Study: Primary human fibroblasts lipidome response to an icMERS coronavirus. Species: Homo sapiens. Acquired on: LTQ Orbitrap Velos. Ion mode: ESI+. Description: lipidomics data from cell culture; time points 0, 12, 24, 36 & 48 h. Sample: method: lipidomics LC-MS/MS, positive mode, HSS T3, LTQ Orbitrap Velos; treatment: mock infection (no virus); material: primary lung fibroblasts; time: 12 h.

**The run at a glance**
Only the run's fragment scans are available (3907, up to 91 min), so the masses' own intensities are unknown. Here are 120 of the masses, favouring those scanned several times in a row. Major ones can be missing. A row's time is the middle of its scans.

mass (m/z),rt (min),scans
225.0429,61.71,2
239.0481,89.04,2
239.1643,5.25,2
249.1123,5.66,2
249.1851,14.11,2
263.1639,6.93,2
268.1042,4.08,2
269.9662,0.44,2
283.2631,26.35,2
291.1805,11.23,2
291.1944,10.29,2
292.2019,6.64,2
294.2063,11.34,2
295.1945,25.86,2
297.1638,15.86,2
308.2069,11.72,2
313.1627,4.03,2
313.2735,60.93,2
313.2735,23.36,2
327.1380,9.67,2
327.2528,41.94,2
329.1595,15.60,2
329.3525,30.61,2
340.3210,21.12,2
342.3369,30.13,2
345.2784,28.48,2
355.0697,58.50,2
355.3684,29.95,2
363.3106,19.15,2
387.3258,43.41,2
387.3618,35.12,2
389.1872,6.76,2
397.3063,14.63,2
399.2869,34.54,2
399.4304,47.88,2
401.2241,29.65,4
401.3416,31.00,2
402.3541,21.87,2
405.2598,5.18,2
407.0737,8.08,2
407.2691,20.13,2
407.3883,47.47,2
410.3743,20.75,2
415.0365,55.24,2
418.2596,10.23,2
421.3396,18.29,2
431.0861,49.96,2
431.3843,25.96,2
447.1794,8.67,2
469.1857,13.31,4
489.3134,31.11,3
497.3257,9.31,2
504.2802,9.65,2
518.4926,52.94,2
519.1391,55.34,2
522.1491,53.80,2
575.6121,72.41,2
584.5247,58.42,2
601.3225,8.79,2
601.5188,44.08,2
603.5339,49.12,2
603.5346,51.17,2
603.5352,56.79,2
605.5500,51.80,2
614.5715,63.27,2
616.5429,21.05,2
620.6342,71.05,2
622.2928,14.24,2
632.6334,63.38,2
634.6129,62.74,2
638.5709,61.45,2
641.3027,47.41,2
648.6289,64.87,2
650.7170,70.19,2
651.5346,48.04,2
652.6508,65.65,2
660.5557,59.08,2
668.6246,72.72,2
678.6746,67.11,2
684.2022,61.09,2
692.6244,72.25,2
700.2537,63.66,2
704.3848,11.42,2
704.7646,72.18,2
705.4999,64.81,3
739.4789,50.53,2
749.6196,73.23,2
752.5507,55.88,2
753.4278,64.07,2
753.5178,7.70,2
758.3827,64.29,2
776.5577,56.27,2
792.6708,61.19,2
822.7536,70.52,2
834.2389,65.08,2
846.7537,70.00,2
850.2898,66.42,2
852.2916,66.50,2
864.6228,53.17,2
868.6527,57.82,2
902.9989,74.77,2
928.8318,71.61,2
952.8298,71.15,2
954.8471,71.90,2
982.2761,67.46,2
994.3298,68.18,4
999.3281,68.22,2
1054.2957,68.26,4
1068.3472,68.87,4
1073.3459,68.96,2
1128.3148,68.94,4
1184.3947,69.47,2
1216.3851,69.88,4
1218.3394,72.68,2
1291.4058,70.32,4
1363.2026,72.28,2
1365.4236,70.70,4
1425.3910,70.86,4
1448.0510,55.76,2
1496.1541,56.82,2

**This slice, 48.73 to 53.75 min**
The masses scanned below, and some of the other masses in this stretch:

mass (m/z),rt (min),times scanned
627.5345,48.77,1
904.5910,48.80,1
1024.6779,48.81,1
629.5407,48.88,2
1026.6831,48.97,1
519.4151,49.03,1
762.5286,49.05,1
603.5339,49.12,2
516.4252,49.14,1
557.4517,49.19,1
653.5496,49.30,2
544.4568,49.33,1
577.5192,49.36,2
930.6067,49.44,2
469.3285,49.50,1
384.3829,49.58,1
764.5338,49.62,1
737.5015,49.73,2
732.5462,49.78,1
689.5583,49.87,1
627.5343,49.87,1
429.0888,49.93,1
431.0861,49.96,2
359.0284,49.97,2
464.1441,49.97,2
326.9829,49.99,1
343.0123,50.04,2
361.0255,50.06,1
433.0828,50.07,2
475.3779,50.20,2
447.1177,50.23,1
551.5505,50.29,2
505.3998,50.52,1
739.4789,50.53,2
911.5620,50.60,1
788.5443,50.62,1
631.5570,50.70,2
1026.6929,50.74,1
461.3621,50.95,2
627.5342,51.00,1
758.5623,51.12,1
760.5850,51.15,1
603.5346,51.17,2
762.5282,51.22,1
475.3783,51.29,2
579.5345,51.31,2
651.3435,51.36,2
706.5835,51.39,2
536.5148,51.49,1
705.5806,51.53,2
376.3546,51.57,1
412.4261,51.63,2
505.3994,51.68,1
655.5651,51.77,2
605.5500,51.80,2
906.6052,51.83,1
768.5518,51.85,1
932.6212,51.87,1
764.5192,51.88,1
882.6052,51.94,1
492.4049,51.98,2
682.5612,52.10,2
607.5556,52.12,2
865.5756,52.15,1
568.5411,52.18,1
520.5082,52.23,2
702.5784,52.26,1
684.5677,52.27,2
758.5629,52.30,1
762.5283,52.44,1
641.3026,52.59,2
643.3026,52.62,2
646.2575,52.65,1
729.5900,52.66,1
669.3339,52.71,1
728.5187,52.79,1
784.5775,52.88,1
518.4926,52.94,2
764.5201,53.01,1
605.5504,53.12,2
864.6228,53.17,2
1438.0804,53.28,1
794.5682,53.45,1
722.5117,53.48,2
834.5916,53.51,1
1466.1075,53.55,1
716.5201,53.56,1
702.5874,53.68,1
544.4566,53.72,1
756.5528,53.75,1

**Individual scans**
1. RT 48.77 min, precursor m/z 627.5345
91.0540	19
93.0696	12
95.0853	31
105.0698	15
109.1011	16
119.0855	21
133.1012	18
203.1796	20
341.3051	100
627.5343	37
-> Best ion formula, uncertain: C41H71O4+.
Peak assignments:
91.0540 = C7H7+
93.0696 = C7H9+
95.0853 = C7H11+
105.0698 = C8H9+
109.1011 = C8H13+
119.0855 = C9H11+
133.1012 = C10H13+
203.1796 = C15H23+
341.3051 = C21H41O3+
627.5343 = C41H71O4+ (precursor)

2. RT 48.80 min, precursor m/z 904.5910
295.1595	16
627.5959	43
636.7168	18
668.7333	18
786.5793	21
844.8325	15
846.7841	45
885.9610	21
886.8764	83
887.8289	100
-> Best ion formula, uncertain: C47H87NO13P+. Much of the strong signal is not assigned to this ion.

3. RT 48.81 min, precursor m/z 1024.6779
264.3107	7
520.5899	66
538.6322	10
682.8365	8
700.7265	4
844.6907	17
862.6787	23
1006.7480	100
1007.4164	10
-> Best ion formula, uncertain: C52H98NO18+. This scan alone may not settle the call. Much of the strong signal is not assigned to this ion.

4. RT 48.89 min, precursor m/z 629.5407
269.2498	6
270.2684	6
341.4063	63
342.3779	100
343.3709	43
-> Best ion formula, uncertain: C41H71O4+. The selected precursor is its M+2 isotope peak.

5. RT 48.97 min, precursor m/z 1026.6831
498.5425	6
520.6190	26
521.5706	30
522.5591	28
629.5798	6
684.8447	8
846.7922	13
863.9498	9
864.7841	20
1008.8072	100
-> Best ion formula, uncertain: C52H98NO18+. The selected precursor is its M+2 isotope peak.

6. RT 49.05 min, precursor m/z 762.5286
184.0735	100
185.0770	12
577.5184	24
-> Likely formula C40H76NO10P ([M+H]+, ion C40H77NO10P+). Likely class: Glycerophospholipids.
Peak assignments:
184.0735 = C5H15NO4P+
577.5184 = C37H69O4+ (loss of C3H8NO6P)

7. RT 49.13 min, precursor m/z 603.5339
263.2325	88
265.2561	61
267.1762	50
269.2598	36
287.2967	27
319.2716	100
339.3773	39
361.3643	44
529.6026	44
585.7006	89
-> Ion formula C39H71O4+; adduct and structure open. This scan alone may not settle the call. Much of the strong signal is not assigned to this ion.

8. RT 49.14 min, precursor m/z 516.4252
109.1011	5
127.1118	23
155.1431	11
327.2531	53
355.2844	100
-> Likely formula C29H54O6 ([M+NH4]+, ion C29H58NO6+). Likely class: Glycerolipids.
Peak assignments:
109.1011 = C8H13+
127.1118 = C8H15O+
155.1431 = C10H19O+
327.2531 = C19H35O4+ (loss of C10H23NO2)
355.2844 = C21H39O4+ (loss of C8H19NO2)

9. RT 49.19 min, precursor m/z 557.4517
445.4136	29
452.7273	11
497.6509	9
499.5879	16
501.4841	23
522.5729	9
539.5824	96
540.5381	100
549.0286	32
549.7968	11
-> Ion formula C31H61N2O6+; adduct and structure open. This ion alone may not settle the call. Much of the strong signal is not assigned to this ion.

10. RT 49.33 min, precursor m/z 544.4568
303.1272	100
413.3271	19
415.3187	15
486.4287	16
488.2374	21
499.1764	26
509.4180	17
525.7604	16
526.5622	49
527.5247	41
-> Best ion formula, uncertain: C31H62NO6+. Much of the strong signal is not assigned to this ion.

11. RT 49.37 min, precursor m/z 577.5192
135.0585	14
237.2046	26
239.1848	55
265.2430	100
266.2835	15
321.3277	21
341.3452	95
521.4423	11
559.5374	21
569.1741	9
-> Ion formula C37H69O4+; adduct and structure open. This scan alone may not settle the call. Much of the strong signal is not assigned to this ion.

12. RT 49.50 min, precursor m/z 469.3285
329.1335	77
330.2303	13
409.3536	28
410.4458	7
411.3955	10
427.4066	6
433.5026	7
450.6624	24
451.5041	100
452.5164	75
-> Best ion formula, uncertain: C28H46NaO4+. This ion alone may not settle the call.

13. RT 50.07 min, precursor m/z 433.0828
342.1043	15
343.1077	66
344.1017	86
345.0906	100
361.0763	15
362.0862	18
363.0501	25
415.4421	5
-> Formula candidates: C21H18N2NaO5S+, score 0.70. Under C21H18N2NaO5S+: assigned product ions: 362.0862 C21H16NO3S+, 343.1077 C21H15N2O3+.

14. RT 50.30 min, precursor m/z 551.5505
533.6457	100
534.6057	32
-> Likely inorganic or metal-containing ion.

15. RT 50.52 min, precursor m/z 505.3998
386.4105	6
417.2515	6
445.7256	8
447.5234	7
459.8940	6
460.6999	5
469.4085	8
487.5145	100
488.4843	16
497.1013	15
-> Best ion formula, uncertain: C30H53N2O4+. This scan alone may not settle the call. Much of the strong signal is not assigned to this ion.

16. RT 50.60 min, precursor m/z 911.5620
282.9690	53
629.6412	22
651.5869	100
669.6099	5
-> Likely formula C47H85O13P ([M+Na]+, ion C47H85NaO13P+). This scan alone may not settle the call.

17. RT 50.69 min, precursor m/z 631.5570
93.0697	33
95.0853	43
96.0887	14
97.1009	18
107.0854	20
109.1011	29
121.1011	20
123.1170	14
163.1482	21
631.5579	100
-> By mass alone: 163.1482 C12H19+, 123.1170 C9H15+, 121.1011 C9H13+, 109.1011 C8H13+, 107.0854 C8H11+, 97.1009 C7H13+, 95.0853 C7H11+, 93.0697 C7H9+.

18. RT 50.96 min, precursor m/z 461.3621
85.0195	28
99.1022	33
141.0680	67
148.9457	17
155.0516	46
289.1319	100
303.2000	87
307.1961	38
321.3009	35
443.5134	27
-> Best ion formula, uncertain: C29H49O4+. This scan alone may not settle the call. Much of the strong signal is not assigned to this ion.

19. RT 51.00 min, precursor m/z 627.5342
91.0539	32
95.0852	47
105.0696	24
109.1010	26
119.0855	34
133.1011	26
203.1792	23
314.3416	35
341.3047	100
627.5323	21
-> Best ion formula, uncertain: C41H71O4+.
Peak assignments:
91.0539 = C7H7+
95.0852 = C7H11+
105.0696 = C8H9+
109.1010 = C8H13+
119.0855 = C9H11+
133.1011 = C10H13+
203.1792 = C15H23+
341.3047 = C21H41O3+
627.5323 = C41H71O4+ (precursor)

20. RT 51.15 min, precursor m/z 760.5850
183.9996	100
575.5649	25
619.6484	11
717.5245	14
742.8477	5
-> Probably PC 34:1, C42H82NO8P, as [M+H]+.
Peak assignments:
183.9996 = C3H7NO6P+

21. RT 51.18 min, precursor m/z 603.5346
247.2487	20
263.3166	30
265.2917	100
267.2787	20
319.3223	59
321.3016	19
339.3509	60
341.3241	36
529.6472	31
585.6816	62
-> Ion formula C39H71O4+; adduct and structure open. This scan alone may not settle the call. Much of the strong signal is not assigned to this ion.

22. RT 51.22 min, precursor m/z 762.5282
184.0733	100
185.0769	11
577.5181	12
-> Likely formula C40H76NO10P ([M+H]+, ion C40H77NO10P+). Likely class: Glycerophospholipids.
Peak assignments:
184.0733 = C5H15NO4P+
577.5181 = C37H69O4+ (loss of C3H8NO6P)

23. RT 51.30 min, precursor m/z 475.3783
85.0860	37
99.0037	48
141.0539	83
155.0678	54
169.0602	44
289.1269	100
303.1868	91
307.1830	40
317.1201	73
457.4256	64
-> Ion formula C30H51O4+; adduct and structure open. This scan alone may not settle the call. Much of the strong signal is not assigned to this ion.

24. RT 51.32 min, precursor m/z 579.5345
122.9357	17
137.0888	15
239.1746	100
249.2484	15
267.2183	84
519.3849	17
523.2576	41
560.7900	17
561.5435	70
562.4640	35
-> Ion formula C37H71O4+; adduct and structure open. This scan alone may not settle the call.

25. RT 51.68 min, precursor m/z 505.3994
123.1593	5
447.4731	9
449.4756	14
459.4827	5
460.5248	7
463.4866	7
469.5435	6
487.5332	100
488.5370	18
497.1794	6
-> Best ion formula, uncertain: C30H53N2O4+. This scan alone may not settle the call. Much of the strong signal is not assigned to this ion.

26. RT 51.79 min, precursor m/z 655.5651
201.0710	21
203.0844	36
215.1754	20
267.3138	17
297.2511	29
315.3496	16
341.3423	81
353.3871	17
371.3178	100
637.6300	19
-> Ion formula C43H75O4+; adduct and structure open. This scan alone may not settle the call.

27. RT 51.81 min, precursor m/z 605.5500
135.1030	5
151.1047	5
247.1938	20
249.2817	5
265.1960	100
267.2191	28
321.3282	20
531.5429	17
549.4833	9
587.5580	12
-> Best ion formula, uncertain: C39H73O4+.
Peak assignments:
265.1960 = C20H25+

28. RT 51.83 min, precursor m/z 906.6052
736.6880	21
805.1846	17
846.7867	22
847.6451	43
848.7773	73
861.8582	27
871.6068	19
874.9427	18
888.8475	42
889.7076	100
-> Best ion formula, uncertain: C47H89NO13P+. Much of the strong signal is not assigned to this ion.

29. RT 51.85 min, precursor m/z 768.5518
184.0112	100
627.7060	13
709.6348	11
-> Best ion formula, uncertain: C43H79NO8P+. Much of the strong signal is not assigned to this ion.

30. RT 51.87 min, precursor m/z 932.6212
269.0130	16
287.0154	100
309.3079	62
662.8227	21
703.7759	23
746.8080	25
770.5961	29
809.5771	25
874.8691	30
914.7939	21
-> Tentatively the lipid PI 40:4 (C49H87O13P, [M+NH4]+).

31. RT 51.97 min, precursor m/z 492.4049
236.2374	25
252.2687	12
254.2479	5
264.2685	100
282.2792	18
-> Best ion formula, uncertain: C30H54NO4+.
Peak assignments:
236.2374 = C16H30N+
252.2687 = C17H34N+
254.2479 = C16H32NO+
264.2685 = C18H34N+
282.2792 = C18H36NO+

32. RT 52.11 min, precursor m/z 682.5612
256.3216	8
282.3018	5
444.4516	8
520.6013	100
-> Best ion formula, uncertain: C40H76NO7+. This scan alone may not settle the call. Much of the strong signal is not assigned to this ion.

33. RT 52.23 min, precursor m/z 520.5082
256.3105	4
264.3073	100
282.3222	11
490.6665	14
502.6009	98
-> Ion formula C34H66NO2+; adduct and structure open. This scan alone may not settle the call. Much of the strong signal is not assigned to this ion.

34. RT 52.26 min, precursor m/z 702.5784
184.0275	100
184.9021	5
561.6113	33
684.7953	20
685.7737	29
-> Ion formula C40H78NO8+; adduct and structure open. The selected precursor is its M+2 isotope peak.

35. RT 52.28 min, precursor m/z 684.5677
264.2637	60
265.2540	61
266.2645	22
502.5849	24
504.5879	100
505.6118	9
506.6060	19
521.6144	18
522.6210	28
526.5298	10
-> Likely inorganic or metal-containing ion.

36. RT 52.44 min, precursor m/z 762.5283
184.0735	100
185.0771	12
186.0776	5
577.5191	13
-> Likely formula C40H76NO10P ([M+H]+, ion C40H77NO10P+). Likely class: Glycerophospholipids.
Peak assignments:
184.0735 = C5H15NO4P+
577.5191 = C37H69O4+ (loss of C3H8NO6P)

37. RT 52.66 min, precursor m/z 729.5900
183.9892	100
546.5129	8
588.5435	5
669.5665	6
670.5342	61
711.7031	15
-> Ion formula C41H82N2O6P+; adduct and structure open. This scan alone may not settle the call.

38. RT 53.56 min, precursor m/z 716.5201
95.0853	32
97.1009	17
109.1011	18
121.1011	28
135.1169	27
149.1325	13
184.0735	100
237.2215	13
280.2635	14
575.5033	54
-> Ion formula C39H75NO8P+; adduct and structure open. Likely class: Glycerophospholipids.
Peak assignments:
95.0853 = C7H11+
97.1009 = C7H13+
109.1011 = C8H13+
121.1011 = C9H13+
135.1169 = C10H15+
149.1325 = C11H17+
184.0735 = C5H15NO4P+
237.2215 = C16H29O+
280.2635 = C18H34NO+
575.5033 = C37H67O4+ (loss of C2H8NO4P)

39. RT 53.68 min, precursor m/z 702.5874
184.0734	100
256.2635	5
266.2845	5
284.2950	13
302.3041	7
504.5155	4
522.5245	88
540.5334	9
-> HexCer 34:0;O2, C40H79NO8, [M+H]+ (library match). Compound class: hexosylceramide.
Peak assignments:
256.2635 = C16H34NO+
266.2845 = C18H36N+
284.2950 = C18H38NO+
302.3041 = C18H40NO2+
504.5155 = C34H66NO+ (loss of C6H14O7)
522.5245 = C34H68NO2+ (loss of C6H12O6)

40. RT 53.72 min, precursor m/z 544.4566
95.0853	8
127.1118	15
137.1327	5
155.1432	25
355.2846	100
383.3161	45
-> Likely formula C31H58O6 ([M+NH4]+, ion C31H62NO6+). Likely class: Glycerolipids.
Peak assignments:
95.0853 = C7H11+
127.1118 = C8H15O+
137.1327 = C10H17+
155.1432 = C10H19O+
355.2846 = C21H39O4+ (loss of C10H23NO2)
383.3161 = C23H43O4+ (loss of C8H19NO2)

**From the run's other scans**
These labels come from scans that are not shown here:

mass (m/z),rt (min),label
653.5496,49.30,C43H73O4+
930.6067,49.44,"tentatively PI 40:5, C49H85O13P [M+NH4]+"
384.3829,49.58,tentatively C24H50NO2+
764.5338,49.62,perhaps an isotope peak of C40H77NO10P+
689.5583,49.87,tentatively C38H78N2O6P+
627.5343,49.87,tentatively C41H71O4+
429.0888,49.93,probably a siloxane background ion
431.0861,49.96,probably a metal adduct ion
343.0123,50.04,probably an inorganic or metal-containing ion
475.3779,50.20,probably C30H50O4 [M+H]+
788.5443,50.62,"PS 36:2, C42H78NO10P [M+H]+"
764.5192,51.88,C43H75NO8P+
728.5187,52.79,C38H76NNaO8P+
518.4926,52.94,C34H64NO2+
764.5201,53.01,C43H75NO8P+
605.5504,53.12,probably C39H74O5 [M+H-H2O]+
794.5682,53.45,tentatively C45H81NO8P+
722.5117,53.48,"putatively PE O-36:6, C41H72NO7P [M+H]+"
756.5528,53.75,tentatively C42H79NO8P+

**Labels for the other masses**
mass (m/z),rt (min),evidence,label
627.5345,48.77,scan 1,tentatively C41H71O4+
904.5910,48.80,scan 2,tentatively C47H87NO13P+ (the spectrum may be mixed)
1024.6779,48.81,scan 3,tentatively C52H98NO18+ (the spectrum may be mixed)
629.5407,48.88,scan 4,perhaps an isotope peak of C41H71O4+
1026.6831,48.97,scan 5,perhaps an isotope peak of C52H98NO18+
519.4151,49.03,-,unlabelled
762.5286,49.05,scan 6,probably C40H76NO10P [M+H]+
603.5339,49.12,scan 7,probably C39H71O4+ (the spectrum may be mixed)
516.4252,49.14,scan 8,probably C29H54O6 [M+NH4]+
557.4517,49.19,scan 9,probably C31H61N2O6+ (the spectrum may be mixed)
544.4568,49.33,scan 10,tentatively C31H62NO6+ (the spectrum may be mixed)
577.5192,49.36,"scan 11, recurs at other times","probably C37H69O4+ (the spectrum may be mixed) (perhaps background, or a peak's tail)"
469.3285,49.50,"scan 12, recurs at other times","tentatively C28H46NaO4+ (perhaps background, or a peak's tail)"
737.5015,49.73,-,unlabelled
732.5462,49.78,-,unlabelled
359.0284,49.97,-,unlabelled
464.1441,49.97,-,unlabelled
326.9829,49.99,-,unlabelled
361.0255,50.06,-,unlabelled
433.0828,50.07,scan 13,unlabelled
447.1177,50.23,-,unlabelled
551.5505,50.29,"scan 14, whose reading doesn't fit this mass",unlabelled
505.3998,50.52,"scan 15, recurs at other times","tentatively C30H53N2O4+ (the spectrum may be mixed) (perhaps background, or a peak's tail)"
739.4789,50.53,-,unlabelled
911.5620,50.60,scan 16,probably C47H85O13P [M+Na]+
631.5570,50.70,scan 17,unlabelled
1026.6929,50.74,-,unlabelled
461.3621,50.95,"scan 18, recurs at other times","tentatively C29H49O4+ (the spectrum may be mixed) (perhaps background, or a peak's tail)"
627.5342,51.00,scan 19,tentatively C41H71O4+
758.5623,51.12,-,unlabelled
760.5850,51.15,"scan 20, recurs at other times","likely PC 34:1, C42H82NO8P [M+H]+ (perhaps background, or a peak's tail)"
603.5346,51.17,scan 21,probably C39H71O4+ (the spectrum may be mixed)
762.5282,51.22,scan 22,probably C40H76NO10P [M+H]+
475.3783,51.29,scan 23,probably C30H51O4+ (the spectrum may be mixed)
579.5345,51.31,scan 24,probably C37H71O4+
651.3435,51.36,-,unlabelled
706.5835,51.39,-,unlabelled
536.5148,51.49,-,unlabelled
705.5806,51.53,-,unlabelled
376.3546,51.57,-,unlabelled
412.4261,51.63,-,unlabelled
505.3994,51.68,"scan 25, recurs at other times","tentatively C30H53N2O4+ (the spectrum may be mixed) (perhaps background, or a peak's tail)"
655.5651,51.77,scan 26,probably C43H75O4+
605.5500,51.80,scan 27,tentatively C39H73O4+
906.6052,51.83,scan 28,tentatively C47H89NO13P+ (the spectrum may be mixed)
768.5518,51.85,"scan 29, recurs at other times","tentatively C43H79NO8P+ (the spectrum may be mixed) (perhaps background, or a peak's tail)"
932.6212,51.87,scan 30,"tentatively PI 40:4, C49H87O13P [M+NH4]+"
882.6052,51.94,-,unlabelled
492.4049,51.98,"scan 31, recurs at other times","tentatively C30H54NO4+ (perhaps background, or a peak's tail)"
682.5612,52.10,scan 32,tentatively C40H76NO7+ (the spectrum may be mixed)
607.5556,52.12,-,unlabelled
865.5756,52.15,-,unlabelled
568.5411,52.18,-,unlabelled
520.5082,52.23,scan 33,probably C34H66NO2+ (the spectrum may be mixed)
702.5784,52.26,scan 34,perhaps an isotope peak of C40H78NO8+
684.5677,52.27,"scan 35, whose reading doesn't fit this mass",unlabelled
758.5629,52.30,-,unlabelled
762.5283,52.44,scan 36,probably C40H76NO10P [M+H]+
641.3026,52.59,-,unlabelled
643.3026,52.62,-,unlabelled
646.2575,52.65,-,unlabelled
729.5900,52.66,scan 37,probably C41H82N2O6P+
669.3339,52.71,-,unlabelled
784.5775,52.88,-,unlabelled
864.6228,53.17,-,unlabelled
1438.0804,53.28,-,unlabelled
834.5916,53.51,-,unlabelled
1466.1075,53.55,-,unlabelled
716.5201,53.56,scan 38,C39H75NO8P+
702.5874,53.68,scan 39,"putatively HexCer 34:0;O2, C40H79NO8 [M+H]+"
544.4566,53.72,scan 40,probably C31H58O6 [M+NH4]+